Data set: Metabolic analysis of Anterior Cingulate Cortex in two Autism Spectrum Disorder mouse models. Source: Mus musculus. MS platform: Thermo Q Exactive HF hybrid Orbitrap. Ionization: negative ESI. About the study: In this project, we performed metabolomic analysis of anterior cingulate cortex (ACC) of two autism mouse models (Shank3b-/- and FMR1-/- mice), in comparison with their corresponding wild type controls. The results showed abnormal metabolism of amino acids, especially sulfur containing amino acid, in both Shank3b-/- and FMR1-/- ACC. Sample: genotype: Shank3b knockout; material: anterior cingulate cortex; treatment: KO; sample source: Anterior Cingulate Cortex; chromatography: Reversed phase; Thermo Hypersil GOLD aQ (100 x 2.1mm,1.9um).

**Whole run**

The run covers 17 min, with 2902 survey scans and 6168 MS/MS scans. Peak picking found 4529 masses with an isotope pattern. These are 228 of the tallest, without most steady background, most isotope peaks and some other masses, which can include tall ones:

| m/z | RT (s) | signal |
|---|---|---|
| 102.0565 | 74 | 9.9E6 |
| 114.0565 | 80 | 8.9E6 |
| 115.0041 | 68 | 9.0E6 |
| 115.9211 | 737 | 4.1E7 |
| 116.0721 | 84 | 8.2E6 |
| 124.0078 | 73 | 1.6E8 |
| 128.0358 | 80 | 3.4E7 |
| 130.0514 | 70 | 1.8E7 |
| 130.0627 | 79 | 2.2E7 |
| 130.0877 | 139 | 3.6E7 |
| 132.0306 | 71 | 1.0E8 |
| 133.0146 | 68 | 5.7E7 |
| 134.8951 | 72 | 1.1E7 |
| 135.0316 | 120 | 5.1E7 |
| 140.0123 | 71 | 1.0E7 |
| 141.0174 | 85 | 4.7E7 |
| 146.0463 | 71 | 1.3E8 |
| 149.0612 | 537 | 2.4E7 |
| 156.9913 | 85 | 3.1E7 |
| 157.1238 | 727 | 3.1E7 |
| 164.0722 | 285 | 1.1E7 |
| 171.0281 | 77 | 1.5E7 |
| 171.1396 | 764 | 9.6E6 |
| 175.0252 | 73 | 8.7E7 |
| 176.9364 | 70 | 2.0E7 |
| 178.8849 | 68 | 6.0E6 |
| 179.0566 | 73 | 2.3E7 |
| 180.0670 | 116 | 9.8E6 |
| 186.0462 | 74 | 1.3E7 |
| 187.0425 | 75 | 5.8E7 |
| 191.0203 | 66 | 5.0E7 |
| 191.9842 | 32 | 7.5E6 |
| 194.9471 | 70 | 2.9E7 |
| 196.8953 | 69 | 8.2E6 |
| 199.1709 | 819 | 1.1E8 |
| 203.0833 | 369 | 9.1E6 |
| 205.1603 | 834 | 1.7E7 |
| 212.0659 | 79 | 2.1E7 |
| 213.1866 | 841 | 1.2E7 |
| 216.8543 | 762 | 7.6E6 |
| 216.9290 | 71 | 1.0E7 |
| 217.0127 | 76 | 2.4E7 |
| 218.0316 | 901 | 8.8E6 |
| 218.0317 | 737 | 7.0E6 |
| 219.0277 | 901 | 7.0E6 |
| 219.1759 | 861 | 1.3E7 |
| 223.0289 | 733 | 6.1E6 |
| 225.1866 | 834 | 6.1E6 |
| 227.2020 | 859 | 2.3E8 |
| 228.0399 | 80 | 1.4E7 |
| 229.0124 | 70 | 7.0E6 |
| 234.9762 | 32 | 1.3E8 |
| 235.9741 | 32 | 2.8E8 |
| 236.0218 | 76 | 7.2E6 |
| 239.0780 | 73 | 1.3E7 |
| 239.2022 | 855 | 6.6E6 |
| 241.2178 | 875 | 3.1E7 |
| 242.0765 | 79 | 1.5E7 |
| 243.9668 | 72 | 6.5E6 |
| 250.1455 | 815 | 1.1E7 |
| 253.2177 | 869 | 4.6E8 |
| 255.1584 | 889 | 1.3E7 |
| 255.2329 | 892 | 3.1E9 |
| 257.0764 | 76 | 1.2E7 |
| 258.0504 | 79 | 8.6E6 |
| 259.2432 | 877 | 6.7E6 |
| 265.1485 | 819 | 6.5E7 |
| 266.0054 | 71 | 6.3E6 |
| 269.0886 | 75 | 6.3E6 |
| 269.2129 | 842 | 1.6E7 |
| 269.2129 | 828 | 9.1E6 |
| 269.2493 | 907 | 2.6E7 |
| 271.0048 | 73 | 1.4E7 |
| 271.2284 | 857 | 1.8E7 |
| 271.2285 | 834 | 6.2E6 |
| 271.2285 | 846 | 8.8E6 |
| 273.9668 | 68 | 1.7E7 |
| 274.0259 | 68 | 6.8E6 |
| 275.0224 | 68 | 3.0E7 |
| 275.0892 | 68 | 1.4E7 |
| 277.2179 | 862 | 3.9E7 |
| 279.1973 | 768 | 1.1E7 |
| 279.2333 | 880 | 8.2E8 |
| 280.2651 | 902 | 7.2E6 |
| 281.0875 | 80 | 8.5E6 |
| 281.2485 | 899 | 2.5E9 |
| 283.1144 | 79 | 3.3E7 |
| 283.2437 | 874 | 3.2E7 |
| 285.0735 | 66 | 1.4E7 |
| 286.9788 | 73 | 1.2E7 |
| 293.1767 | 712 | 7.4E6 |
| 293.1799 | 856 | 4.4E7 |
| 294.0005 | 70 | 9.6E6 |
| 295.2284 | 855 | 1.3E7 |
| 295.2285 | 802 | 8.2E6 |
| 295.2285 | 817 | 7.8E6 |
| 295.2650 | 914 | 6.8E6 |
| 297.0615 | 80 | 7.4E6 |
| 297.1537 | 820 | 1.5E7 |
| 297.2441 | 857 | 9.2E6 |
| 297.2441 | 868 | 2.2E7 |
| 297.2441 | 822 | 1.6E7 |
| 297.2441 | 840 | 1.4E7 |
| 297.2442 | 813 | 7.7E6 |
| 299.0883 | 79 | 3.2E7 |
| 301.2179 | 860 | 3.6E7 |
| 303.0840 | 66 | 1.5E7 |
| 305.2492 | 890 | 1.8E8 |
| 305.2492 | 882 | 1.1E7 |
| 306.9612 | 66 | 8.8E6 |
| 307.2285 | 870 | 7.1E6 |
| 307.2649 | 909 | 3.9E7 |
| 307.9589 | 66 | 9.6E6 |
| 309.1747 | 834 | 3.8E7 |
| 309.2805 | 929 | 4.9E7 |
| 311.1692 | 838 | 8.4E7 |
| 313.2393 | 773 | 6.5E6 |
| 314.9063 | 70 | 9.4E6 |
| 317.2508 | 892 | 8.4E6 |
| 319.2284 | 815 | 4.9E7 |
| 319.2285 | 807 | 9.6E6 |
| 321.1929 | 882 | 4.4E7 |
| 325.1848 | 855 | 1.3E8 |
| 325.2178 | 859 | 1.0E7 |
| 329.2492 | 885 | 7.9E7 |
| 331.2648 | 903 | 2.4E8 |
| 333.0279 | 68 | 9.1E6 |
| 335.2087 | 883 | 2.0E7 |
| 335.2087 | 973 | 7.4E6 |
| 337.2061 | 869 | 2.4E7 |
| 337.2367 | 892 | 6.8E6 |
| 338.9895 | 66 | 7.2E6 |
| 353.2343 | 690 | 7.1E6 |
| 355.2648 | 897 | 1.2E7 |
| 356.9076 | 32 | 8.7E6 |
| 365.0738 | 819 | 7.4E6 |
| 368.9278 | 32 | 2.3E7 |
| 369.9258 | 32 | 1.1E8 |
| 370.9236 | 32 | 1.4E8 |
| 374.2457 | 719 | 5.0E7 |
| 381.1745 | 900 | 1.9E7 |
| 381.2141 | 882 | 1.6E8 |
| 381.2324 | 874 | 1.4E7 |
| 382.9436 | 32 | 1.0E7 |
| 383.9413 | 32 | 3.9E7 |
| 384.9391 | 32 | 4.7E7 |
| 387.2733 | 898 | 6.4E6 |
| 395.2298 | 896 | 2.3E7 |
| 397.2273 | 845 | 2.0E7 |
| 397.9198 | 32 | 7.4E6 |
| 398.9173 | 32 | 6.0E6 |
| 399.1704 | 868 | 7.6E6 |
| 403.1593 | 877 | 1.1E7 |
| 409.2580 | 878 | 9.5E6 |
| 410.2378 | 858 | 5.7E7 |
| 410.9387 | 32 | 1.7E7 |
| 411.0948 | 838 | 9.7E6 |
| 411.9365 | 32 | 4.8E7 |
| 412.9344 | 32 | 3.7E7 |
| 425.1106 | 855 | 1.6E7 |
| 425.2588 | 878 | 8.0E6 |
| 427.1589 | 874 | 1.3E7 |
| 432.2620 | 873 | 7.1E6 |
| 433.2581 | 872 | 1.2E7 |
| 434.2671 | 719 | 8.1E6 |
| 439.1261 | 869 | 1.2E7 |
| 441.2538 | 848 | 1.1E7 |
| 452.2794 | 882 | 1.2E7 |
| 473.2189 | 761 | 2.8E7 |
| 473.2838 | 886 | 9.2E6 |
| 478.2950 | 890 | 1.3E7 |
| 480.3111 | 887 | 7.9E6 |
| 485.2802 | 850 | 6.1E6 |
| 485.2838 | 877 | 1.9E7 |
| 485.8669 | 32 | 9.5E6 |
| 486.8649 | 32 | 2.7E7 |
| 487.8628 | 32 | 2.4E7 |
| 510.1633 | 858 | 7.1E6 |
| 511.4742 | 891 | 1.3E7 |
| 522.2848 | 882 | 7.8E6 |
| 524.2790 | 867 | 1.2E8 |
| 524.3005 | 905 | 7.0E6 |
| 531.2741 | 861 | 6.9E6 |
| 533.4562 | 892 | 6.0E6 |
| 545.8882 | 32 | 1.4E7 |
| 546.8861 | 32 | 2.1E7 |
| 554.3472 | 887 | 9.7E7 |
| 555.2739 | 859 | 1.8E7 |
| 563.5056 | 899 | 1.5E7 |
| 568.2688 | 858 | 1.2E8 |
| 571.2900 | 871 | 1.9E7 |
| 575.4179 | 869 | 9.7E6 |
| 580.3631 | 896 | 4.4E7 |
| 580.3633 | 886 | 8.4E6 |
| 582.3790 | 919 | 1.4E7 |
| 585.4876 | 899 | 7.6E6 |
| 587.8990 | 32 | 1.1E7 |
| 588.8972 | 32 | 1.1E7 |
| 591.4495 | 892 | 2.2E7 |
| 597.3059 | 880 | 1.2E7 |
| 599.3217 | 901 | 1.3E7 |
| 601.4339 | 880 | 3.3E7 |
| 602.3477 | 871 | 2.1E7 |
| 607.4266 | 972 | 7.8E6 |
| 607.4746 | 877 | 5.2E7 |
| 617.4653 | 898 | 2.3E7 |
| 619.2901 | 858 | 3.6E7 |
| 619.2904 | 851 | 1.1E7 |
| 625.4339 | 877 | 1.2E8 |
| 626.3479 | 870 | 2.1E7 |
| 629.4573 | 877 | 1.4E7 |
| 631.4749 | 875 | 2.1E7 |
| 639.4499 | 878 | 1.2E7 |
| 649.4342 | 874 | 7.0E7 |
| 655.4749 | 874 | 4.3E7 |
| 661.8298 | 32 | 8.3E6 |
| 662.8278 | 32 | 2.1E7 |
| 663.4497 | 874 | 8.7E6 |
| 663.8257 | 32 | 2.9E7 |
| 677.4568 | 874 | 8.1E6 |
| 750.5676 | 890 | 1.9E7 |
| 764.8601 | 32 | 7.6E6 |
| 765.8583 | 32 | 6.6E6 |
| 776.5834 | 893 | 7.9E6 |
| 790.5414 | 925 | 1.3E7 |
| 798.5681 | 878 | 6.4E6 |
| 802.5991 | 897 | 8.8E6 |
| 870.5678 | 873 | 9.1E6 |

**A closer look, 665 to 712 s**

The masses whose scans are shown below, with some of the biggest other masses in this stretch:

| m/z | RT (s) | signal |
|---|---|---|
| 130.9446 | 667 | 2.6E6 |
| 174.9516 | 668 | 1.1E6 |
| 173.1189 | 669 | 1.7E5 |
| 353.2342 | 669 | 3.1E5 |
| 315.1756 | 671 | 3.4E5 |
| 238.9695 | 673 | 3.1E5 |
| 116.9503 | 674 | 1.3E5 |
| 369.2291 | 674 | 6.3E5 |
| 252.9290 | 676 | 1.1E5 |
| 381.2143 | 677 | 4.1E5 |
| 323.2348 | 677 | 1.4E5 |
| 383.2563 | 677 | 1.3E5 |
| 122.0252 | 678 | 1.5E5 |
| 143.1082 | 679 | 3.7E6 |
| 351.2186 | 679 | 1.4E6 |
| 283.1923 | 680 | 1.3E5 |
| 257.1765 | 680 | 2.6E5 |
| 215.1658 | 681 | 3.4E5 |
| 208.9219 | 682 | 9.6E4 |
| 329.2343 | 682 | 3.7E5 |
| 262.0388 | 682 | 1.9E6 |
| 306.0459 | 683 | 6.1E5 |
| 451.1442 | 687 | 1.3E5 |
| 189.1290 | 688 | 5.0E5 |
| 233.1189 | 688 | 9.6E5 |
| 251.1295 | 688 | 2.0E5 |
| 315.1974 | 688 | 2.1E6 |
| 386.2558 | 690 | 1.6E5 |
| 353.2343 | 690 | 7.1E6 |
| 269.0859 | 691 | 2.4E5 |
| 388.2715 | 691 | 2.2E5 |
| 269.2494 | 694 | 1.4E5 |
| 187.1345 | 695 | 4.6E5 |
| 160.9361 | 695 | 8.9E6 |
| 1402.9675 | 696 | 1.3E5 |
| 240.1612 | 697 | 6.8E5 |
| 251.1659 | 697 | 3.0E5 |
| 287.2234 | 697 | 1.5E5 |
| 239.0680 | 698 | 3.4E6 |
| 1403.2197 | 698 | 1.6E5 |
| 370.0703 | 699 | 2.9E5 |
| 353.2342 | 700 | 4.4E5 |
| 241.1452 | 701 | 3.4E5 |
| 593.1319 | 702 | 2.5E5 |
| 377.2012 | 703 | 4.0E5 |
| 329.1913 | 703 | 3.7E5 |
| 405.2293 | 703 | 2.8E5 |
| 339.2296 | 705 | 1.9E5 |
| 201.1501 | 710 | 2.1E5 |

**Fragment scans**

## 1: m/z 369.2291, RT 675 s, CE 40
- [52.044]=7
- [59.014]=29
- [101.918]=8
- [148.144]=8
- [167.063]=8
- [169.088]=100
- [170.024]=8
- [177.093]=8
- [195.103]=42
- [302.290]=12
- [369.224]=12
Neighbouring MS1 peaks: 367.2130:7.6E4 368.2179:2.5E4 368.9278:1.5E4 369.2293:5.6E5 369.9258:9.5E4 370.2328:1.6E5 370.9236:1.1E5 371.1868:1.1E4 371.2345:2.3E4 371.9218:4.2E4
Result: Tentatively TXB2, CCCCCC(O)C=CC1OC(O)CC(O)C1CC=CCCCC(=O)O (C20H34O6, [M-H]-). Confidence 0.54.
Possible structures for C20H34O6 [M-H]- (probability): TXB2, CCCCCC(O)C=CC1OC(O)CC(O)C1CC=CCCCC(=O)O: 54% | CCCCCC(O)C1CC(O)C(C=CC(O)CC=CCCCC(=O)O)O1: 4% | other: 42%
Peak assignments: 59.014: C2H3O2- | 169.088: C9H13O3- | 177.093: C11H13O2- | 195.103: C11H15O3-

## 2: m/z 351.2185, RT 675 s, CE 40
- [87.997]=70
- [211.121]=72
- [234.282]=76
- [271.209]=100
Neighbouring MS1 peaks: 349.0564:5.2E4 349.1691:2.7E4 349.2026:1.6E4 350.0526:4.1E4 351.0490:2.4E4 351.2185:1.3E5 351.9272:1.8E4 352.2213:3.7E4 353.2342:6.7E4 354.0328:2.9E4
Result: The ion is C20H31O5-. This scan alone may not settle the call.

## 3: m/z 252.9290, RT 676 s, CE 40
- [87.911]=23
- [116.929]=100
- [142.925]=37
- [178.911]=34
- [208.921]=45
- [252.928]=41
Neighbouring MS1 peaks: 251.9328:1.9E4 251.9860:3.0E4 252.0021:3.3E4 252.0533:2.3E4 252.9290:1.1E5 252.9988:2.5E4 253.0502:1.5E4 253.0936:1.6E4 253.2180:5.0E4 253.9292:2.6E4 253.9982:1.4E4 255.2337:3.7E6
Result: Likely inorganic or metal-containing ion. Confidence 0.80.

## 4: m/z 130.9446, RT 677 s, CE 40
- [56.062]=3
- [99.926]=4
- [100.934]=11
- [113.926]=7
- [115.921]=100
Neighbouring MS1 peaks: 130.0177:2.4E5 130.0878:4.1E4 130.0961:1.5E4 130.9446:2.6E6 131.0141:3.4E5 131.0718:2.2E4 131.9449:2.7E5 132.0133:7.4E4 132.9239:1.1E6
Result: Likely inorganic or metal-containing ion. Confidence 0.80.

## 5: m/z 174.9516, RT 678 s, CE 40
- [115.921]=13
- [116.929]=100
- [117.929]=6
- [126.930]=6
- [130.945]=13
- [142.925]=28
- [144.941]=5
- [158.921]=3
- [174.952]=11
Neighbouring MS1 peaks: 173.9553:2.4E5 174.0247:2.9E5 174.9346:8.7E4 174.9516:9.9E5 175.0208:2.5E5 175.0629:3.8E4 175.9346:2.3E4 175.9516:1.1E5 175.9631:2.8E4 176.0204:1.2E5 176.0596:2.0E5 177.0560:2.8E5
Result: Likely inorganic or metal-containing ion. Confidence 0.80.

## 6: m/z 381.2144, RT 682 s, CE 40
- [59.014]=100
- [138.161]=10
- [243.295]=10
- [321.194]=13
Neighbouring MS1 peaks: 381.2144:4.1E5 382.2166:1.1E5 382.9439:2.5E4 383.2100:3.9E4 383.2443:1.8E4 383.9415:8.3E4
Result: Ion formula probably C17H33O9-. Confidence 0.62.
Peak assignments: 59.014: C2H3O2- | 321.194: C15H29O7- (C2H4O2 lost)

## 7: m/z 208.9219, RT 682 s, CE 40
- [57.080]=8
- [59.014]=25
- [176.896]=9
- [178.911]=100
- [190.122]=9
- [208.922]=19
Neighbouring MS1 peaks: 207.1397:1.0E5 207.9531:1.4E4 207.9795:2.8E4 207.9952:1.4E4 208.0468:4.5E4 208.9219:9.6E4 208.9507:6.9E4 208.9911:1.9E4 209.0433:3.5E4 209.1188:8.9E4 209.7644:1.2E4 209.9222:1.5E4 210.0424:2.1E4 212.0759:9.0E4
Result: Likely inorganic or metal-containing ion. This scan alone may not settle the call. Confidence 0.78. The spectrum may be mixed.

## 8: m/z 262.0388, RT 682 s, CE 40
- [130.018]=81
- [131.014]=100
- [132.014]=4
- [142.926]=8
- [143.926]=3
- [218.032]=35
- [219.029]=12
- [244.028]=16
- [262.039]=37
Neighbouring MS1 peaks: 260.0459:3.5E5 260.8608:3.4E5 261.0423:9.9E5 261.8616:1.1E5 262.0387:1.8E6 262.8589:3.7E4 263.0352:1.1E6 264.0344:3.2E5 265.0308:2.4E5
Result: Likely metal adduct ion. Confidence 0.60.

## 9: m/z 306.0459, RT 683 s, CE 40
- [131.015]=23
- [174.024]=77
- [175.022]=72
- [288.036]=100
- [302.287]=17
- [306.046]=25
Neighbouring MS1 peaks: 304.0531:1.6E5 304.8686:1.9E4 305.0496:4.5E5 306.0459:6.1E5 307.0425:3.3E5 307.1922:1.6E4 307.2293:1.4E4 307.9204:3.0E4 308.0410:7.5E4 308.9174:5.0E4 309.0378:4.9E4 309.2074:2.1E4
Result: Neutral losses: H2O to 288.036. Candidate ion formulas, none certain: C14H10ClFN3O2- 0.29.

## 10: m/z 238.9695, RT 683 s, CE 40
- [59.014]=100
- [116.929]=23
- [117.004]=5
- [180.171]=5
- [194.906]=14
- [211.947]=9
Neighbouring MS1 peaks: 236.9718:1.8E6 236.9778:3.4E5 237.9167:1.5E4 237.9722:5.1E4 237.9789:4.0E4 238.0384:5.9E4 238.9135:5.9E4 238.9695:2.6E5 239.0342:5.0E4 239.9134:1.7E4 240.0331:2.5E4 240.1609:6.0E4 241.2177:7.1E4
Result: Candidate ion formulas, none certain: C9H4ClN2O2S- 0.32.

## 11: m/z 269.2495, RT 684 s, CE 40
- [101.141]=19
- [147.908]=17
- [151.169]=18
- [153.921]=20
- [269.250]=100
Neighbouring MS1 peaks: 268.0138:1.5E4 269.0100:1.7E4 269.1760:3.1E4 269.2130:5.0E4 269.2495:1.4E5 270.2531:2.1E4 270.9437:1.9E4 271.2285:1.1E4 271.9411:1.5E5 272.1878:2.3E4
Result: The ion is C17H33O2-.

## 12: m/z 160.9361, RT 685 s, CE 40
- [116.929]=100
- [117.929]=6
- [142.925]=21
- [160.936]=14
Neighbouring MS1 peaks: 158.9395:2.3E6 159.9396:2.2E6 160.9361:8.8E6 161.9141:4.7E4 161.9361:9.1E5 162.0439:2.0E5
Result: Likely inorganic or metal-containing ion. Confidence 0.80.

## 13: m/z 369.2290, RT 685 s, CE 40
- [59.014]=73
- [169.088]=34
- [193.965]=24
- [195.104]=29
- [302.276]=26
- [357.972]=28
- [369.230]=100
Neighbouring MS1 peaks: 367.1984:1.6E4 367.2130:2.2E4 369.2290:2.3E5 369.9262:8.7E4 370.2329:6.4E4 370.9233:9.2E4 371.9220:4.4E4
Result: Ion formula probably C20H33O6-. This scan alone may not settle the call.

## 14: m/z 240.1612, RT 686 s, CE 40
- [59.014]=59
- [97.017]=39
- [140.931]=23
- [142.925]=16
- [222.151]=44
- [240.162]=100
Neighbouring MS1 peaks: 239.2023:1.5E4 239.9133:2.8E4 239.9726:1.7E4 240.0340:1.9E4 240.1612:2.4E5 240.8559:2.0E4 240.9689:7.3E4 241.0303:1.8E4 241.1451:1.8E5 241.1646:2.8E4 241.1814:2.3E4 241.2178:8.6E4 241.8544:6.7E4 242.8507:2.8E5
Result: The ion is C13H22NO3-. Confidence 0.93.
Peak assignments: 59.014: C2H3O2- | 97.017: C4H3NO2-• | 222.151: C13H20NO2- (H2O lost) | 240.162: precursor

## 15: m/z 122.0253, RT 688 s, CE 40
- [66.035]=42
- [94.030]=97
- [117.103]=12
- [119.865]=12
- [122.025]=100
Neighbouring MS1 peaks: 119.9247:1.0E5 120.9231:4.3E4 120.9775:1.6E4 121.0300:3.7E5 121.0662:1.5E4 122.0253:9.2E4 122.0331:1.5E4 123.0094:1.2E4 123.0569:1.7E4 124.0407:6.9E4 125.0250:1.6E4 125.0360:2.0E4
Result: Likely formula C6H5NO2 ([M-H]-, ion C6H4NO2-). Confidence 0.91.
Possible structures for C6H5NO2 [M-H]- (probability): 1-ethenylpyrrole-2,3-dione, C=CN1C=CC(=O)C1=O: 7% | 3-Hydroxyisonicotinaldehyde, O=Cc1ccncc1O: 3% | other: 90%
Peak assignments: 66.035: C4H4N- (C2O2 lost) | 94.030: C5H4NO- (CO lost) | 122.025: precursor

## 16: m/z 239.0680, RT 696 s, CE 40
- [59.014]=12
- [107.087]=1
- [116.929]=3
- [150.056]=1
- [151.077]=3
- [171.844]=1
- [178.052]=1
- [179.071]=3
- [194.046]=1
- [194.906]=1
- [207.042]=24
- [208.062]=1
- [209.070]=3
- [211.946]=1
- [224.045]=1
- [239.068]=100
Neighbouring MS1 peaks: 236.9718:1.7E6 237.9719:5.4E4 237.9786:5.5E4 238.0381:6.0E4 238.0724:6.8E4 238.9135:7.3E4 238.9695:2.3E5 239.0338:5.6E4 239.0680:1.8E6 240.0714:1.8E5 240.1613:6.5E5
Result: The ion is C10H11N2O5-. Confidence 1.00. Class: Phenols.
Peak assignments: 59.014: C2H3O2- | 151.077: C9H11O2- (CN2O3 lost) | 178.052: C9H8NO3- (CH3NO2 lost) | 194.046: C9H8NO4- (CH3NO lost) | 207.042: C9H7N2O4- (CH4O lost) | 239.068: precursor

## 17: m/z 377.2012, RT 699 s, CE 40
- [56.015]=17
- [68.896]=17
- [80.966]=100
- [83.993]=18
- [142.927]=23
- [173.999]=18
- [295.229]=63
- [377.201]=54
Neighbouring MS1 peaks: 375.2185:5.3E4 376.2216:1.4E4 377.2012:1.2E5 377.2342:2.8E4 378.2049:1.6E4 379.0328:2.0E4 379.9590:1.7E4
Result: The ion is C18H33O6S-. Confidence 0.99.
Peak assignments: 80.966: HO3S- | 173.999: C6H6O4S-• | 295.229: C18H31O3- (H2O3S lost) | 377.201: precursor

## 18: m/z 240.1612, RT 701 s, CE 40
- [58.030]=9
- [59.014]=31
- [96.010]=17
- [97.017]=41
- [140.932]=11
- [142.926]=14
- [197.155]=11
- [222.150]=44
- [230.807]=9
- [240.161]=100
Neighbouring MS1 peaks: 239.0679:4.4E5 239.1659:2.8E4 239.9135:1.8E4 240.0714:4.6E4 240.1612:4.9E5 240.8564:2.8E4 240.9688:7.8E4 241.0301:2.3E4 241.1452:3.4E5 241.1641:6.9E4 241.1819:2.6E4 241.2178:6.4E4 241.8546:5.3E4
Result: Likely formula C13H23NO3 ([M-H]-, ion C13H22NO3-). Confidence 0.81.
Peak assignments: 58.030: C2H4NO- | 59.014: C2H3O2- | 96.010: C4H2NO2- | 97.017: C4H3NO2-• | 197.155: C12H21O2- (HNCO lost) | 222.150: C13H20NO2- (H2O lost) | 240.161: precursor

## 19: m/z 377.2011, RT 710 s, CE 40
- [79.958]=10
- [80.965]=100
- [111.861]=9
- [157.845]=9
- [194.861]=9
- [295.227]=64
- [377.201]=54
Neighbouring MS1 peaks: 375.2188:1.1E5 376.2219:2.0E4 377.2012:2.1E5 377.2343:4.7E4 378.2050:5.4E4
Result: The ion is C18H33O6S-. Confidence 0.99.
Peak assignments: 80.965: HO3S- | 377.201: precursor

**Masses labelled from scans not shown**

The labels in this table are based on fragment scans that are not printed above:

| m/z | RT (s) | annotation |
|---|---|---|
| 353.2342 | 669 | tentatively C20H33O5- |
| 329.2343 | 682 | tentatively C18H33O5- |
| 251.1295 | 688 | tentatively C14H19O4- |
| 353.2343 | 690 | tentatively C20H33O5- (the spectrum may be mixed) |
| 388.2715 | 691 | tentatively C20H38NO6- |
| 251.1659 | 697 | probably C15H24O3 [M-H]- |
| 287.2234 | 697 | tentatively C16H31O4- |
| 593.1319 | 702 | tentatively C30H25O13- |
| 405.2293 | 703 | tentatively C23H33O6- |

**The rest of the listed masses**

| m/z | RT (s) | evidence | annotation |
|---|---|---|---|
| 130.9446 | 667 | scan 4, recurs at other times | probably an inorganic or metal-containing ion (perhaps background, or a peak's tail) |
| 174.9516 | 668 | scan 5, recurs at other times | probably an inorganic or metal-containing ion (perhaps background, or a peak's tail) |
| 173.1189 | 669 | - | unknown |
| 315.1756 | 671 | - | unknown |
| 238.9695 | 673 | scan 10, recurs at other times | unknown (perhaps background, or a peak's tail) |
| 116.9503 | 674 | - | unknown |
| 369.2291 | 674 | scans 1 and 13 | tentatively TXB2, C20H34O6 [M-H]- |
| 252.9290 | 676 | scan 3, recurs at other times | probably an inorganic or metal-containing ion (perhaps background, or a peak's tail) |
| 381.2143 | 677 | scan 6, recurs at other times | tentatively C17H33O9- (perhaps background, or a peak's tail) |
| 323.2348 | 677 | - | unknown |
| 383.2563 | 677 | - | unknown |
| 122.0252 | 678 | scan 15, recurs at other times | probably C6H5NO2 [M-H]- (perhaps background, or a peak's tail) |
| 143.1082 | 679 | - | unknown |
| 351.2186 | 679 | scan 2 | probably C20H31O5- |
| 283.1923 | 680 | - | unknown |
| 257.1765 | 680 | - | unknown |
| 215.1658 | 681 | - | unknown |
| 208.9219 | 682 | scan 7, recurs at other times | probably an inorganic or metal-containing ion (perhaps background, or a peak's tail) |
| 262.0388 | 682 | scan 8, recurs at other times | probably a metal adduct ion (perhaps background, or a peak's tail) |
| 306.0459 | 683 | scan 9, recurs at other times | unknown (perhaps background, or a peak's tail) |
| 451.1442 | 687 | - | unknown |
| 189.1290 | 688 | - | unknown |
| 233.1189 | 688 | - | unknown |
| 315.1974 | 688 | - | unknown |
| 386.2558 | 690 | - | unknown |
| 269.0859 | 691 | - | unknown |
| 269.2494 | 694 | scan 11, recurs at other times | probably C17H33O2- (perhaps background, or a peak's tail) |
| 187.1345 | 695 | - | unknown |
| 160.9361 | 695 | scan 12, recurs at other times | probably an inorganic or metal-containing ion (perhaps background, or a peak's tail) |
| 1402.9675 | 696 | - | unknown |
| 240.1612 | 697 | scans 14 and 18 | probably C13H23NO3 [M-H]- |
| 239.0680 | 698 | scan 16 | C10H11N2O5- |
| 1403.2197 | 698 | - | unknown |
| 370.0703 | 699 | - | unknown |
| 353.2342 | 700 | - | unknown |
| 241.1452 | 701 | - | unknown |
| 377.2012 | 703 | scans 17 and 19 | C18H33O6S- |
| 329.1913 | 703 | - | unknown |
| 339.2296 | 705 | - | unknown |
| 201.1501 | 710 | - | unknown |